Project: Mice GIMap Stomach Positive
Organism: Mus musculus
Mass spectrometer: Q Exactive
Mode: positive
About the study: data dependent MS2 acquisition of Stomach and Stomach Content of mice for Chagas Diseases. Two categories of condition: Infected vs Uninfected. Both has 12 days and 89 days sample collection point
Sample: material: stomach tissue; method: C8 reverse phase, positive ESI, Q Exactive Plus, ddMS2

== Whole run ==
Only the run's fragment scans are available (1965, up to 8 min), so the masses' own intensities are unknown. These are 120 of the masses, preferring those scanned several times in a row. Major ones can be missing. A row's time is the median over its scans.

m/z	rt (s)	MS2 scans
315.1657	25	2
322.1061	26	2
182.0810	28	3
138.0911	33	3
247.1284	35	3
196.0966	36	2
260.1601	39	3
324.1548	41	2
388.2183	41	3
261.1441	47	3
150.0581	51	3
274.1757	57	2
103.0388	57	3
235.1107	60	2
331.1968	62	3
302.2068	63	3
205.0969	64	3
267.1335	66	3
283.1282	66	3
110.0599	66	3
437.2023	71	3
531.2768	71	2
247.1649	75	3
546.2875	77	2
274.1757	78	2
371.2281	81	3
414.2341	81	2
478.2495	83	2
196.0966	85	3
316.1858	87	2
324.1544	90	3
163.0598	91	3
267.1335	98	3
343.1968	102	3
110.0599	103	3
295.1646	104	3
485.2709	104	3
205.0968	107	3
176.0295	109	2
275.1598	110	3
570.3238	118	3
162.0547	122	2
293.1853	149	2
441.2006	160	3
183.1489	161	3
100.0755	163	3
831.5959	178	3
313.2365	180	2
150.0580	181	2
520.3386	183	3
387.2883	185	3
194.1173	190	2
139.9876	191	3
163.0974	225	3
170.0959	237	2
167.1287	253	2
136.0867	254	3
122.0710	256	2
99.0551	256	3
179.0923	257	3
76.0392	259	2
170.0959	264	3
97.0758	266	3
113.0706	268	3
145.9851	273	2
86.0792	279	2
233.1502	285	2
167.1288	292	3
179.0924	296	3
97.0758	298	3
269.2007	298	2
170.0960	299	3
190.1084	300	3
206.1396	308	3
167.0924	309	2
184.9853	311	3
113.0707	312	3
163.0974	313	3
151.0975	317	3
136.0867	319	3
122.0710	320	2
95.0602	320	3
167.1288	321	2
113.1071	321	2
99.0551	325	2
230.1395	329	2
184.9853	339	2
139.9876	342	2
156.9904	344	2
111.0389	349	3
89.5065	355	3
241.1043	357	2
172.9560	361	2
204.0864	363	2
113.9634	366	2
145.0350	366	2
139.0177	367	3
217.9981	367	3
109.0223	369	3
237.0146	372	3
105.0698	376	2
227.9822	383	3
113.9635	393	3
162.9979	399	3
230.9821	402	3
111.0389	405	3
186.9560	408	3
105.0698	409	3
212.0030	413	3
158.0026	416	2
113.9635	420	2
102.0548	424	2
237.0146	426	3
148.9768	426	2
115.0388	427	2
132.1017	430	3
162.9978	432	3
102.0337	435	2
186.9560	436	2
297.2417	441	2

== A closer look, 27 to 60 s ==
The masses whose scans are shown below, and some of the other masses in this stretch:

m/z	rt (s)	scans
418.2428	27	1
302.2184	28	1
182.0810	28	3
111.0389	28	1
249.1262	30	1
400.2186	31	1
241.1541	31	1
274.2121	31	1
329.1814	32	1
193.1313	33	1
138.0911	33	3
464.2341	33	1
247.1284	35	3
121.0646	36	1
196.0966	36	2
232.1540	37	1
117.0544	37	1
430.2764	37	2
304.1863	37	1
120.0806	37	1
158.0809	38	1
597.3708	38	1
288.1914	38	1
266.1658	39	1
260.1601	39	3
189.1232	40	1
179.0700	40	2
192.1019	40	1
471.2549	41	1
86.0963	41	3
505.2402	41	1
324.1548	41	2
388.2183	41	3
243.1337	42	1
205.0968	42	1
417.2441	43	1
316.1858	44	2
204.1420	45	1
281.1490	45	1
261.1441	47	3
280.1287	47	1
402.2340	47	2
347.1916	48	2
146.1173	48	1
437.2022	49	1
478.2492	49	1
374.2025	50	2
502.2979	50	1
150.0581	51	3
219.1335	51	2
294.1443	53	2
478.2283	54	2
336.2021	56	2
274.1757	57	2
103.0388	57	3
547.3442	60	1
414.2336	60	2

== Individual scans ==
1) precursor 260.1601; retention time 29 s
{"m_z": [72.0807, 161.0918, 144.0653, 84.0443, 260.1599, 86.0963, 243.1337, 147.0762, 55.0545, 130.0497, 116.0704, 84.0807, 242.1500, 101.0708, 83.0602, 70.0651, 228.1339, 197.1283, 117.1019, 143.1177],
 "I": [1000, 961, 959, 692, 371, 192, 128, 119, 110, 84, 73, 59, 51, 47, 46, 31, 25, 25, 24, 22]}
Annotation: Likely formula C11H21N3O4 ([M+H]+, ion C11H22N3O4+). Confidence 0.99. Likely class: Carboxylic acids and derivatives.
Possible structures for C11H21N3O4 [M+H]+ (probability):
  COC(=O)C(CCC(N)=O)NC(=O)C(N)C(C)C (in silico), p=14%
  none of these, p=86%
Assigned peaks:
  m/z 55.0545 C4H7+
  m/z 72.0807 C4H10N+
  m/z 83.0602 C4H7N2+
  m/z 84.0443 C4H6NO+
  m/z 84.0807 C5H10N+
  m/z 86.0963 C5H12N+
  m/z 101.0708 C4H9N2O+
  m/z 116.0704 C5H10NO2+
  m/z 130.0497 C5H8NO3+
  m/z 144.0653 C6H10NO3+
  m/z 147.0762 C5H11N2O3+
  m/z 161.0918 C6H13N2O3+ (loss of C5H9NO)
  m/z 242.1500 C11H20N3O3+ (loss of H2O)
  m/z 243.1337 C11H19N2O4+ (loss of NH3)
  m/z 260.1599 C11H22N3O4+ precursor

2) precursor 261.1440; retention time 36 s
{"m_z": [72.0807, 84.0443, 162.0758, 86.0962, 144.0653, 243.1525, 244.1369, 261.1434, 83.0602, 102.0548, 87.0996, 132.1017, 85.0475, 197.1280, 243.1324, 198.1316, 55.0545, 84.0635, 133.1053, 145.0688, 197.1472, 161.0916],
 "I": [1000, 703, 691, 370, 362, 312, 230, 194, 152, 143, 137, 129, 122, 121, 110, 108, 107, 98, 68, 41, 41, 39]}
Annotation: Likely formula C11H20N2O5 ([M+H]+, ion C11H21N2O5+). Confidence 0.98. Likely class: Carboxylic acids and derivatives.
Assigned peaks:
  m/z 55.0545 C4H7+
  m/z 72.0807 C4H10N+
  m/z 83.0602 C4H7N2+
  m/z 84.0443 C4H6NO+
  m/z 86.0962 C5H12N+
  m/z 102.0548 C4H8NO2+
  m/z 132.1017 C6H14NO2+
  m/z 144.0653 C6H10NO3+
  m/z 162.0758 C6H12NO4+ (loss of C5H9NO)
  m/z 197.1280 C10H17N2O2+ (loss of CH2O2 + H2O)
  m/z 261.1434 C11H21N2O5+ precursor

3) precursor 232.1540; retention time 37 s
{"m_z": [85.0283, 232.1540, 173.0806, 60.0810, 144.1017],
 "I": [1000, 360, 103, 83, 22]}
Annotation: [M]+ of CAR 4:0, C11H22NO4; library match, given at the level the spectrum supports. Branching and the place of the chain on the backbone are not determined. Class: acylcarnitine.
Assigned peaks:
  m/z 60.0810 C3H10N+
  m/z 85.0283 C4H5O2+
  m/z 144.1017 C7H14NO2+ (loss of C4H8O2)
  m/z 173.0806 C8H13O4+ (loss of C3H9N)
  m/z 232.1540 C11H22NO4+ precursor

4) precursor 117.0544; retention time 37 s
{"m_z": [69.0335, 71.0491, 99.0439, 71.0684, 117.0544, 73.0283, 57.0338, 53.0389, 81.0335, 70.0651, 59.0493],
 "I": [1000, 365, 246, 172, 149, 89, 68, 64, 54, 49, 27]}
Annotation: Likely formula C5H8O3 ([M+H]+, ion C5H9O3+). Confidence 0.89.
Possible structures (probability):
  3,7-dioxabicyclo[4.1.0]heptan-5-ol, OC1COCC2OC12 as [M+H]+, p=5%
  2,5-Anhydro-xylitol, OCC1OCC(O)C1O as [M+H-H2O]+, p=4%
  2-(hydroxymethyl)-2,3-dihydrofuran-3-ol, OCC1OC=CC1O as [M+H]+, p=4%
  2,6-dioxabicyclo[3.2.0]heptan-4-ol, OC1COC2COC12 as [M+H]+, p=3%
  none of these, p=84%
Assigned peaks:
  m/z 53.0389 C4H5+ (loss of CH2O2 + H2O)
  m/z 57.0338 C3H5O+ (loss of C2H4O2)
  m/z 69.0335 C4H5O+ (loss of CH4O2)
  m/z 71.0491 C4H7O+ (loss of CH2O2)
  m/z 73.0283 C3H5O2+ (loss of C2H4O)
  m/z 81.0335 C5H5O+ (loss of 2 H2O)
  m/z 99.0439 C5H7O2+ (loss of H2O)
  m/z 117.0544 C5H9O3+ precursor

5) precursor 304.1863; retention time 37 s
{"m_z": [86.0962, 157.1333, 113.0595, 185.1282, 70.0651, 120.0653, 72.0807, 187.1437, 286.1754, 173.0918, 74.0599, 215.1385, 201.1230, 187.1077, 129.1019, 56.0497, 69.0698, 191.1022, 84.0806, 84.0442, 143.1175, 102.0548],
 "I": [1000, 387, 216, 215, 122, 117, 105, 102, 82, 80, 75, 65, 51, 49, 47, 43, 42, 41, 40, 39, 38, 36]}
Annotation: Likely formula C13H25N3O5 ([M+H]+, ion C13H26N3O5+). Confidence 0.98. Likely class: Polypeptides.
Assigned peaks:
  m/z 56.0497 C3H6N+
  m/z 69.0698 C5H9+
  m/z 70.0651 C4H8N+
  m/z 72.0807 C4H10N+
  m/z 74.0599 C3H8NO+
  m/z 84.0806 C5H10N+
  m/z 86.0962 C5H12N+
  m/z 113.0595 C6H9O2+
  m/z 120.0653 C4H10NO3+
  m/z 129.1019 C6H13N2O+
  m/z 157.1333 C8H17N2O+
  m/z 173.0918 C7H13N2O3+
  m/z 185.1282 C9H17N2O2+
  m/z 187.1077 C8H15N2O3+
  m/z 187.1437 C9H19N2O2+
  m/z 191.1022 C7H15N2O4+
  m/z 201.1230 C9H17N2O3+
  m/z 215.1385 C10H19N2O3+ (loss of C3H7NO2)
  m/z 286.1754 C13H24N3O4+ (loss of H2O)

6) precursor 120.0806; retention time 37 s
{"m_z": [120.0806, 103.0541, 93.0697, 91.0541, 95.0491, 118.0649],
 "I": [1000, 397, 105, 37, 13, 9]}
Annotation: Composition C8H10N+; not identified further. Confidence 1.00.
Assigned peaks:
  m/z 91.0541 C7H7+ (loss of CH3N)
  m/z 93.0697 C7H9+ (loss of HCN)
  m/z 103.0541 C8H7+ (loss of NH3)
  m/z 120.0806 C8H10N+ precursor

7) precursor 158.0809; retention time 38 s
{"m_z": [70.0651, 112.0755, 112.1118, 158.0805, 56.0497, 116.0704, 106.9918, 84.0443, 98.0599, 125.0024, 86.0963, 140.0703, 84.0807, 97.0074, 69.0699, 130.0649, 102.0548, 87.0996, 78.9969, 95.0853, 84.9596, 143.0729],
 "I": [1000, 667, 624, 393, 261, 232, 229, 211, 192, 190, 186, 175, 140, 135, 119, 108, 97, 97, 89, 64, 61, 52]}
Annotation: Composition C7H12NO3+; not identified further. Confidence 1.00.
Assigned peaks:
  m/z 56.0497 C3H6N+
  m/z 69.0699 C5H9+ (loss of C2H3NO3)
  m/z 70.0651 C4H8N+ (loss of C3H4O3)
  m/z 84.0443 C4H6NO+ (loss of C3H6O2)
  m/z 84.0807 C5H10N+ (loss of C2H2O3)
  m/z 86.0963 C5H12N+ (loss of C2O3)
  m/z 98.0599 C5H8NO+ (loss of C2H4O2)
  m/z 102.0548 C4H8NO2+ (loss of C3H4O)
  m/z 112.0755 C6H10NO+ (loss of CH2O2)
  m/z 116.0704 C5H10NO2+ (loss of C2H2O)
  m/z 140.0703 C7H10NO2+ (loss of H2O)
  m/z 158.0805 C7H12NO3+ precursor

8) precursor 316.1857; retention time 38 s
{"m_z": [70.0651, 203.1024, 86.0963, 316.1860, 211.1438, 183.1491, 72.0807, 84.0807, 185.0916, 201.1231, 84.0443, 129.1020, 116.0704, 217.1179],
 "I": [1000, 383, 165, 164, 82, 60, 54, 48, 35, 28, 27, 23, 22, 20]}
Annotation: [M+H]+ of C14H25N3O5; a weak lead is Leu-Pro-Ser, CC(C)CC(N)C(=O)N1CCCC1C(=O)NC(CO)C(=O)O or something close to it. Confidence 0.51. Likely class: Polypeptides.
Assigned peaks:
  m/z 70.0651 C4H8N+
  m/z 72.0807 C4H10N+
  m/z 84.0807 C5H10N+
  m/z 86.0963 C5H12N+
  m/z 183.1491 C10H19N2O+
  m/z 203.1024 C8H15N2O4+
  m/z 211.1438 C11H19N2O2+
  m/z 316.1860 C14H26N3O5+ precursor

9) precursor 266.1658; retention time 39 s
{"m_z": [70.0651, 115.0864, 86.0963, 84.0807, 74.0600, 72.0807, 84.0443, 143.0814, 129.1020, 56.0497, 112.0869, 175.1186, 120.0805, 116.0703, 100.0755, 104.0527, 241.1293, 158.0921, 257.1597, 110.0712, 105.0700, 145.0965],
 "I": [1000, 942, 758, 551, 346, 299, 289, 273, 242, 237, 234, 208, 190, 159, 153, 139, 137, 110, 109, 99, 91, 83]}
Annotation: Small ions: 145.0965 C6H13N2O2+, 129.1020 C6H13N2O+, 120.0805 C8H10N+, 115.0864 C5H11N2O+, 110.0712 C5H8N3+, 105.0700 C8H9+, 86.0963 C5H12N+, 84.0807 C5H10N+, 72.0807 C4H10N+, 70.0651 C4H8N+, 56.0497 C3H6N+. Often a marker: 120.0805 (phenylalanine immonium), 86.0963 (leucine or isoleucine immonium), 84.0807 (lysine or pipecolate immonium); isomers are possible.

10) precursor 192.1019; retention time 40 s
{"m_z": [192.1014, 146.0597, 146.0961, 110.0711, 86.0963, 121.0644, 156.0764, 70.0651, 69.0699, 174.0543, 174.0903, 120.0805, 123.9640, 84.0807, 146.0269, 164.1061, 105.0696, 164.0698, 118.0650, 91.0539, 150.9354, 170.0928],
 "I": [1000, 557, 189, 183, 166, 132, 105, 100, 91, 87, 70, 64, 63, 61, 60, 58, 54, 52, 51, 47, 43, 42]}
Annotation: Composition C11H14NO2+; not identified further. Confidence 0.94.
Possible structures for C11H15NO3 [M+H-H2O]+ (probability):
  2-[(2-hydroxy-2-phenylethyl)amino]propanoic acid, CC(NCC(O)c1ccccc1)C(=O)O, p=16%
  none of these, p=84%
Assigned peaks:
  m/z 69.0699 C5H9+
  m/z 70.0651 C4H8N+
  m/z 84.0807 C5H10N+
  m/z 91.0539 C7H7+
  m/z 105.0696 C8H9+ (loss of C3H5NO2)
  m/z 118.0650 C8H8N+ (loss of C3H6O2)
  m/z 120.0805 C8H10N+ (loss of C3H4O2)
  m/z 121.0644 C8H9O+ (loss of C3H5NO)
  m/z 146.0597 C9H8NO+ (loss of C2H6O)
  m/z 146.0961 C10H12N+ (loss of CH2O2)
  m/z 164.0698 C9H10NO2+ (loss of C2H4)
  m/z 164.1061 C10H14NO+ (loss of CO)
  m/z 174.0903 C11H12NO+ (loss of H2O)
  m/z 192.1014 C11H14NO2+ precursor

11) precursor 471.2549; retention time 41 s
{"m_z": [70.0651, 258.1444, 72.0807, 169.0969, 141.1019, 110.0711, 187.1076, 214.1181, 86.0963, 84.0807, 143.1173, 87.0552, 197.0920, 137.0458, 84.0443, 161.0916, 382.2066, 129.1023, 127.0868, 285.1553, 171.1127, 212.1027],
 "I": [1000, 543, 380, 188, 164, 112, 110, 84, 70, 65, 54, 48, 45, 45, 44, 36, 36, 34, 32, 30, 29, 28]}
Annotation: Likely formula C20H34N6O7 ([M+H]+, ion C20H35N6O7+). Confidence 0.87. Likely class: Polypeptides.
Assigned peaks:
  m/z 70.0651 C4H8N+
  m/z 72.0807 C4H10N+
  m/z 84.0443 C4H6NO+
  m/z 84.0807 C5H10N+
  m/z 86.0963 C5H12N+
  m/z 87.0552 C3H7N2O+
  m/z 110.0711 C5H8N3+
  m/z 137.0458 C5H5N4O+
  m/z 141.1019 C7H13N2O+
  m/z 143.1173 C7H15N2O+
  m/z 169.0969 C8H13N2O2+
  m/z 187.1076 C8H15N2O3+
  m/z 197.0920 C9H13N2O3+
  m/z 214.1181 C9H16N3O3+
  m/z 258.1444 C11H20N3O4+

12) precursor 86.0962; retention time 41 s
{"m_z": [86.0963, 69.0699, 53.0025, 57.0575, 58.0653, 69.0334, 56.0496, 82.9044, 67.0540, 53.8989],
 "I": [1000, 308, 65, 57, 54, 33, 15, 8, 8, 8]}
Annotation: Composition C5H12N+; not identified further. Confidence 1.00.
Assigned peaks:
  m/z 56.0496 C3H6N+ (loss of C2H6)
  m/z 58.0653 C3H8N+ (loss of C2H4)
  m/z 69.0699 C5H9+ (loss of NH3)
  m/z 86.0963 C5H12N+ precursor

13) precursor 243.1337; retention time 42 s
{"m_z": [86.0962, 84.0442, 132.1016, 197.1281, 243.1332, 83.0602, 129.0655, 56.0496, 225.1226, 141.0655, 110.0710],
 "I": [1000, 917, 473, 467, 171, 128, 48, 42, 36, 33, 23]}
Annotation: This mass peaks at the same time as that of scan 1, and the two masses fit one molecule, C11H21N3O4, as [M+H]+ there and [M+H-NH3]+ here. That would make the ion C11H19N2O4+.
Assigned peaks:
  m/z 56.0496 C3H6N+
  m/z 84.0442 C4H6NO+
  m/z 86.0962 C5H12N+
  m/z 129.0655 C5H9N2O2+
  m/z 132.1016 C6H14NO2+
  m/z 197.1281 C10H17N2O2+ (loss of CH2O2)
  m/z 225.1226 C11H17N2O3+ (loss of H2O)
  m/z 243.1332 C11H19N2O4+ precursor

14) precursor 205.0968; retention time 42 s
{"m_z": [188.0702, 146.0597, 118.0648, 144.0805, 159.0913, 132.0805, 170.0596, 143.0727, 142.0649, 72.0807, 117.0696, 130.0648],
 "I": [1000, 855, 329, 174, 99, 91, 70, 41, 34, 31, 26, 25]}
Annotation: Tryptophan, C11H12N2O2, [M+H]+, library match (level 2). SMILES NC(Cc1c[nH]c2ccccc12)C(=O)O Alternative with the same formula: O=C(O)CNCc1c[nH]c2ccccc12. Belongs to Indoles and derivatives.
Assigned peaks:
  m/z 117.0696 C9H9+ (loss of C2H4N2O2)
  m/z 118.0648 C8H8N+ (loss of C3H5NO2)
  m/z 130.0648 C9H8N+ (loss of C2H5NO2)
  m/z 132.0805 C9H10N+ (loss of C2H3NO2)
  m/z 142.0649 C10H8N+ (loss of CH5NO2)
  m/z 144.0805 C10H10N+ (loss of CH3NO2)
  m/z 146.0597 C9H8NO+ (loss of C2H5NO)
  m/z 159.0913 C10H11N2+ (loss of CH2O2)
  m/z 170.0596 C11H8NO+ (loss of H2O + NH3)
  m/z 188.0702 C11H10NO2+ (loss of NH3)

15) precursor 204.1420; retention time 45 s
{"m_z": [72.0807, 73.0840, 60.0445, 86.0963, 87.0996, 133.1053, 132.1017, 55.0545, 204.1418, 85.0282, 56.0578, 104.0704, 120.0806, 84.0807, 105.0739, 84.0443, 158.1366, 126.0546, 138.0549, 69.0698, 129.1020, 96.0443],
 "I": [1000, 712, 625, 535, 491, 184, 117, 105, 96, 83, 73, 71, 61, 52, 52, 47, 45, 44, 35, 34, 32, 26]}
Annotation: Likely formula C9H18N2O3 ([M+H]+, ion C9H19N2O3+). Confidence 0.92. Likely class: Carboxylic acids and derivatives. What was isolated is the M+1 isotope of that ion.

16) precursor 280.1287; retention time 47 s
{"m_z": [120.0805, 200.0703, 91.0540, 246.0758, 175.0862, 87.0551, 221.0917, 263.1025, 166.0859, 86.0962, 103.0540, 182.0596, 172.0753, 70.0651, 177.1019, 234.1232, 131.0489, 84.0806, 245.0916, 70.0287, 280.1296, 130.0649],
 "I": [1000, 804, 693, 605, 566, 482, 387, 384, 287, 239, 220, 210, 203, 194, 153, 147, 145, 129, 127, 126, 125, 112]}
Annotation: Putatively asparaginyl-phenylalanine (C13H17N3O4, [M+H]+): NC(=O)CC(N)C(=O)NC(Cc1ccccc1)C(=O)O. Compound class: Carboxylic acids and derivatives.
Assigned peaks:
  m/z 70.0287 C3H4NO+
  m/z 70.0651 C4H8N+
  m/z 84.0806 C5H10N+
  m/z 86.0962 C5H12N+
  m/z 87.0551 C3H7N2O+
  m/z 91.0540 C7H7+ benzyl/tropylium
  m/z 103.0540 C8H7+
  m/z 120.0805 C8H10N+ phenylalanine immonium
  m/z 130.0649 C9H8N+
  m/z 131.0489 C9H7O+
  m/z 166.0859 C9H12NO2+
  m/z 172.0753 C11H10NO+
  m/z 175.0862 C10H11N2O+
  m/z 177.1019 C10H13N2O+
  m/z 182.0596 C12H8NO+
  m/z 200.0703 C12H10NO2+
  m/z 221.0917 C11H13N2O3+ (loss of C2H5NO)
  m/z 234.1232 C12H16N3O2+ (loss of CH2O2)
  m/z 245.0916 C13H13N2O3+ (loss of H2O + NH3)
  m/z 263.1025 C13H15N2O4+ (loss of NH3)
  m/z 280.1296 C13H18N3O4+ precursor

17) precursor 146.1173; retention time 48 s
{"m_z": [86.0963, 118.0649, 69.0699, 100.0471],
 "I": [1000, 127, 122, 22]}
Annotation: Composition C7H16NO2+; not identified further. Confidence 1.00. Likely class: Carboxylic acids and derivatives.
Assigned peaks:
  m/z 69.0699 C5H9+ (loss of C2H7NO2)
  m/z 86.0963 C5H12N+ (loss of C2H4O2)

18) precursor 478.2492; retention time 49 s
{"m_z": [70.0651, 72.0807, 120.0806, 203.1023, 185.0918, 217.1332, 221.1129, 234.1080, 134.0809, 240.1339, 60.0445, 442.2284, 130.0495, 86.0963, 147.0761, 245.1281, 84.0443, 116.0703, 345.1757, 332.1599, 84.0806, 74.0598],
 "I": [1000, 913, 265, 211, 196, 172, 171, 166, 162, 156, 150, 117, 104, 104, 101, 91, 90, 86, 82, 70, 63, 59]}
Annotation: Likely formula C19H35N5O9 ([M+H]+, ion C19H36N5O9+). Confidence 0.84.
Assigned peaks:
  m/z 60.0445 C2H6NO+
  m/z 70.0651 C4H8N+
  m/z 72.0807 C4H10N+
  m/z 74.0598 C3H8NO+
  m/z 84.0443 C4H6NO+
  m/z 84.0806 C5H10N+
  m/z 86.0963 C5H12N+
  m/z 116.0703 C5H10NO2+
  m/z 120.0806 C8H10N+
  m/z 130.0495 C5H8NO3+
  m/z 134.0809 C5H12NO3+
  m/z 147.0761 C5H11N2O3+
  m/z 185.0918 C8H13N2O3+
  m/z 203.1023 C8H15N2O4+
  m/z 217.1332 C13H17N2O+
  m/z 221.1129 C8H17N2O5+
  m/z 234.1080 C8H16N3O5+
  m/z 240.1339 C11H18N3O3+
  m/z 245.1281 C14H17N2O2+
  m/z 332.1599 C17H22N3O4+
  m/z 345.1757 C14H25N4O6+
  m/z 442.2284 C19H32N5O7+ (loss of 2 H2O)

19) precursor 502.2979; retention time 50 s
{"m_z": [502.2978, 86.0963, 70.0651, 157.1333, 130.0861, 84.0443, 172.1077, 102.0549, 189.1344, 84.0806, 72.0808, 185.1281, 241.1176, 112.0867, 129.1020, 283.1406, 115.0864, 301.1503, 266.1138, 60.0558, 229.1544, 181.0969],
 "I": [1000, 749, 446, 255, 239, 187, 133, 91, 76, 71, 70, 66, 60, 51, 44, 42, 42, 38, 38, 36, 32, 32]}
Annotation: Small ions: 172.1077 C7H14N3O2+, 157.1333 C8H17N2O+, 130.0861 C6H12NO2+, 129.1020 C6H13N2O+, 115.0864 C5H11N2O+, 112.0867 C5H10N3+, 102.0549 C4H8NO2+, 86.0963 C5H12N+, 84.0806 C5H10N+, 84.0443 C4H6NO+, 72.0808 C4H10N+, 70.0651 C4H8N+. Often a marker: 86.0963 (leucine or isoleucine immonium), 84.0443 (glutamate or glutamine fragment), 70.0651 (proline immonium); isomers are possible.

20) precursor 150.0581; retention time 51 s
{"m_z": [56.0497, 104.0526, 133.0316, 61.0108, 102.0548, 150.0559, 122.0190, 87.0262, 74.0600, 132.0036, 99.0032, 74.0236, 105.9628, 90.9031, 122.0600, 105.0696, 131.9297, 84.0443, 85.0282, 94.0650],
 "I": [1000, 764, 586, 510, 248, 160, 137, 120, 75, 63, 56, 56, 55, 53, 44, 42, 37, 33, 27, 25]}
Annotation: Methionine, C5H11NO2S, [M+H]+, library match (level 2). SMILES NC(CCSC)C(=O)O. Compound class: Organic acids and derivatives > Carboxylic acids and derivatives.
Assigned peaks:
  m/z 56.0497 C3H6N+ (loss of C2H6O2S)
  m/z 61.0108 C2H5S+ (loss of C3H7NO2)
  m/z 74.0236 C2H4NO2+ (loss of C3H8S)
  m/z 74.0600 C3H8NO+ (loss of C2H4OS)
  m/z 84.0443 C4H6NO+
  m/z 85.0282 C4H5O2+
  m/z 87.0262 C4H7S+ (loss of CH5NO2)
  m/z 102.0548 C4H8NO2+ (loss of CH4S)
  m/z 104.0526 C4H10NS+ (loss of CH2O2)
  m/z 133.0316 C5H9O2S+ (loss of NH3)

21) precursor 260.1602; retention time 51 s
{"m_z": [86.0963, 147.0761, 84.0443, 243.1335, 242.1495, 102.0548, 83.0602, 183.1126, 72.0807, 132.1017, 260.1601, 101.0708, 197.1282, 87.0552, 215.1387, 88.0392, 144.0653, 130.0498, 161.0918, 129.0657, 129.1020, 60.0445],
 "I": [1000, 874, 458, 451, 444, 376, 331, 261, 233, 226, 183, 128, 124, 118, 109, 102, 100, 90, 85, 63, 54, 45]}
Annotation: Likely formula C11H21N3O4 ([M+H]+, ion C11H22N3O4+). Confidence 0.96. Likely class: Carboxylic acids and derivatives.
Possible structures for C11H21N3O4 [M+H]+ (probability):
  Gln-Ile, CCC(C)C(NC(=O)C(N)CCC(N)=O)C(=O)O, p=6%
  Gln-Leu, CC(C)CC(NC(=O)C(N)CCC(N)=O)C(=O)O, p=5%
  none of these, p=89%
Assigned peaks:
  m/z 60.0445 C2H6NO+
  m/z 72.0807 C4H10N+
  m/z 83.0602 C4H7N2+
  m/z 84.0443 C4H6NO+
  m/z 86.0963 C5H12N+
  m/z 87.0552 C3H7N2O+
  m/z 88.0392 C3H6NO2+
  m/z 101.0708 C4H9N2O+
  m/z 102.0548 C4H8NO2+
  m/z 129.0657 C5H9N2O2+
  m/z 129.1020 C6H13N2O+
  m/z 130.0498 C5H8NO3+
  m/z 132.1017 C6H14NO2+
  m/z 144.0653 C6H10NO3+
  m/z 147.0761 C5H11N2O3+
  m/z 161.0918 C6H13N2O3+ (loss of C5H9NO)
  m/z 183.1126 C9H15N2O2+ (loss of C2H7NO2)
  m/z 197.1282 C10H17N2O2+ (loss of CH5NO2)
  m/z 215.1387 C10H19N2O3+ (loss of CH3NO)
  m/z 242.1495 C11H20N3O3+ (loss of H2O)
  m/z 243.1335 C11H19N2O4+ (loss of NH3)
  m/z 260.1601 C11H22N3O4+ precursor

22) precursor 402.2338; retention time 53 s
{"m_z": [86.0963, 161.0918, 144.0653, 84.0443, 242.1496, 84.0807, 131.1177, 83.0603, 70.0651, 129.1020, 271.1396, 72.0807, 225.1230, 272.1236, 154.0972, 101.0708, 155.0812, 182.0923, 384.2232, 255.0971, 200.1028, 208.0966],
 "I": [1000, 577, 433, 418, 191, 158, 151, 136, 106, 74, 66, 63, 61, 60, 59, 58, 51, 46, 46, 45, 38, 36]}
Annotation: Likely formula C17H31N5O6 ([M+H]+, ion C17H32N5O6+). Confidence 1.00. Likely class: Polypeptides.
Assigned peaks:
  m/z 70.0651 C4H8N+
  m/z 72.0807 C4H10N+
  m/z 83.0603 C4H7N2+
  m/z 84.0443 C4H6NO+
  m/z 84.0807 C5H10N+
  m/z 86.0963 C5H12N+
  m/z 101.0708 C4H9N2O+
  m/z 129.1020 C6H13N2O+
  m/z 131.1177 C6H15N2O+
  m/z 144.0653 C6H10NO3+
  m/z 154.0972 C7H12N3O+
  m/z 155.0812 C7H11N2O2+
  m/z 161.0918 C6H13N2O3+
  m/z 182.0923 C8H12N3O2+
  m/z 225.1230 C11H17N2O3+
  m/z 242.1496 C11H20N3O3+
  m/z 255.0971 C11H15N2O5+
  m/z 271.1396 C11H19N4O4+
  m/z 272.1236 C11H18N3O5+
  m/z 384.2232 C17H30N5O5+ (loss of H2O)

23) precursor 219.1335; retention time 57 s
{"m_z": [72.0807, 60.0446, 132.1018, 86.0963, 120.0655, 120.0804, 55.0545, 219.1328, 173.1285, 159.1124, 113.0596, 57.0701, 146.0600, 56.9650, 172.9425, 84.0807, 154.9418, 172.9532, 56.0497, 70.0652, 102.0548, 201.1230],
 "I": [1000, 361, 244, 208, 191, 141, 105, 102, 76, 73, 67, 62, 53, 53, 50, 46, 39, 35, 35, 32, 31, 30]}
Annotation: Composition C9H19N2O4+; not identified further. Confidence 1.00. Likely class: Carboxylic acids and derivatives.
Assigned peaks:
  m/z 55.0545 C4H7+
  m/z 57.0701 C4H9+
  m/z 60.0446 C2H6NO+
  m/z 72.0807 C4H10N+
  m/z 84.0807 C5H10N+
  m/z 86.0963 C5H12N+
  m/z 113.0596 C6H9O2+
  m/z 120.0655 C4H10NO3+ (loss of C5H9NO)
  m/z 120.0804 C8H10N+
  m/z 132.1018 C6H14NO2+ (loss of C3H5NO2)
  m/z 159.1124 C7H15N2O2+ (loss of C2H4O2)
  m/z 173.1285 C8H17N2O2+ (loss of CH2O2)
  m/z 219.1328 C9H19N2O4+ precursor

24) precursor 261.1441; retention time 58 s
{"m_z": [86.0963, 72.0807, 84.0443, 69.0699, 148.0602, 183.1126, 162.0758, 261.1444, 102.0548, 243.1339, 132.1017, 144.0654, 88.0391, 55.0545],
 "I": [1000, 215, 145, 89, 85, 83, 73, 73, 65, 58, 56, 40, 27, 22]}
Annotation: Tentative: Leu-Glu (C11H20N2O5, [M+H]+), CC(C)CC(N)C(=O)NC(CCC(=O)O)C(=O)O, or a close isomer. Belongs to Organic acids and derivatives > Carboxylic acids and derivatives.
Assigned peaks:
  m/z 69.0699 C5H9+
  m/z 72.0807 C4H10N+
  m/z 84.0443 C4H6NO+
  m/z 86.0963 C5H12N+
  m/z 102.0548 C4H8NO2+
  m/z 148.0602 C5H10NO4+
  m/z 162.0758 C6H12NO4+ (loss of C5H9NO)
  m/z 243.1339 C11H19N2O4+ (loss of H2O)
  m/z 261.1444 C11H21N2O5+ precursor

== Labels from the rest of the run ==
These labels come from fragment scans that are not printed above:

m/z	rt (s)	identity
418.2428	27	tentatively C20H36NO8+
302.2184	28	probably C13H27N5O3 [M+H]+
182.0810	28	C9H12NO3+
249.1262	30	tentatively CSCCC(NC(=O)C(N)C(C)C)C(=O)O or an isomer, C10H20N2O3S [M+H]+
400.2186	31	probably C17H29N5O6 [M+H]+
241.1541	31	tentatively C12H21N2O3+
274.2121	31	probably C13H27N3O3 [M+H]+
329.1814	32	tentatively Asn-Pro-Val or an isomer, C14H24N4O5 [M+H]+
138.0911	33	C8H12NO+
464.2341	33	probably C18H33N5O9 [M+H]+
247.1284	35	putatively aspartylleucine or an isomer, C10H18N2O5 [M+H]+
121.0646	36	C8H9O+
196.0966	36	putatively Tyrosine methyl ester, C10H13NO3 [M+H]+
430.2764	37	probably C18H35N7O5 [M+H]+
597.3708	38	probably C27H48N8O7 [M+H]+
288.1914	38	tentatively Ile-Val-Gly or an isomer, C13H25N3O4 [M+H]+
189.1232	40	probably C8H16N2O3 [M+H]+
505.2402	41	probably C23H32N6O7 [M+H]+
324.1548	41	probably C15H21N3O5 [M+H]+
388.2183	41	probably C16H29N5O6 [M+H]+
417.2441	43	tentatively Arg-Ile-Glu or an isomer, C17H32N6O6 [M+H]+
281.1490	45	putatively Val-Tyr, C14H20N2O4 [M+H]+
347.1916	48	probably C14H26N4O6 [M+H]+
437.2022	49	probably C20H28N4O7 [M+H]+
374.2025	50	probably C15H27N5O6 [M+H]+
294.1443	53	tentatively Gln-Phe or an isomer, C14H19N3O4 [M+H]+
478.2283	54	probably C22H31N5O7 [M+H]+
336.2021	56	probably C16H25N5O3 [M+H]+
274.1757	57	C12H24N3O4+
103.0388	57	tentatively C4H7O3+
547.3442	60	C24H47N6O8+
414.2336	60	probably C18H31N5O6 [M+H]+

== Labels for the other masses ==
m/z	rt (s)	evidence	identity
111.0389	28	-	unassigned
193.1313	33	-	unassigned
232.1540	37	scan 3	putatively CAR 4:0, C11H22NO4 [M]+
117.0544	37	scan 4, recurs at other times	probably C5H8O3 [M+H]+ (perhaps background, or a peak's tail)
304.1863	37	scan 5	probably C13H25N3O5 [M+H]+
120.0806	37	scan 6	C8H10N+
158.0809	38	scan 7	C7H12NO3+
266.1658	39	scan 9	unassigned
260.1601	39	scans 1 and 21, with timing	probably [M+NH4]+ of the molecule that gives 243.1337 (C11H18N2O4)
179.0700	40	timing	probably [M+H-NH3]+ of the molecule that gives 196.0966 (putatively Tyrosine methyl ester)
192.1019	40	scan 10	C11H14NO2+
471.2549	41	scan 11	probably C20H34N6O7 [M+H]+
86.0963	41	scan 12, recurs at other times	C5H12N+ (perhaps background, or a peak's tail)
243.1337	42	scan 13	probably C11H18N2O4 [M+H]+
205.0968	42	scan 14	putatively Tryptophan or an isomer, C11H12N2O2 [M+H]+
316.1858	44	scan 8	tentatively Leu-Pro-Ser or an isomer, C14H25N3O5 [M+H]+
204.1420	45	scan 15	perhaps an isotope peak of C9H19N2O3+
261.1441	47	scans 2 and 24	tentatively Leu-Glu or an isomer, C11H20N2O5 [M+H]+
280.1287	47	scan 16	putatively asparaginyl-phenylalanine, C13H17N3O4 [M+H]+
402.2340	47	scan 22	probably C17H31N5O6 [M+H]+
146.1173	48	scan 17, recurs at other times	C7H16NO2+ (perhaps background, or a peak's tail)
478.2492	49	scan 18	probably C19H35N5O9 [M+H]+
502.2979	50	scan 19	unassigned
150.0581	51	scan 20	putatively Methionine, C5H11NO2S [M+H]+
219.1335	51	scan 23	C9H19N2O4+

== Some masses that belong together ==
- At 36 s, 2 masses probably come from one molecule, putatively Tyrosine methyl ester (C10H13NO3): 196.0966 [M+H]+ and 179.0700 [M+H-NH3]+.
- At 42 s, 2 masses probably come from one molecule, C11H18N2O4: 243.1337 [M+H]+ and 260.1601 [M+NH4]+.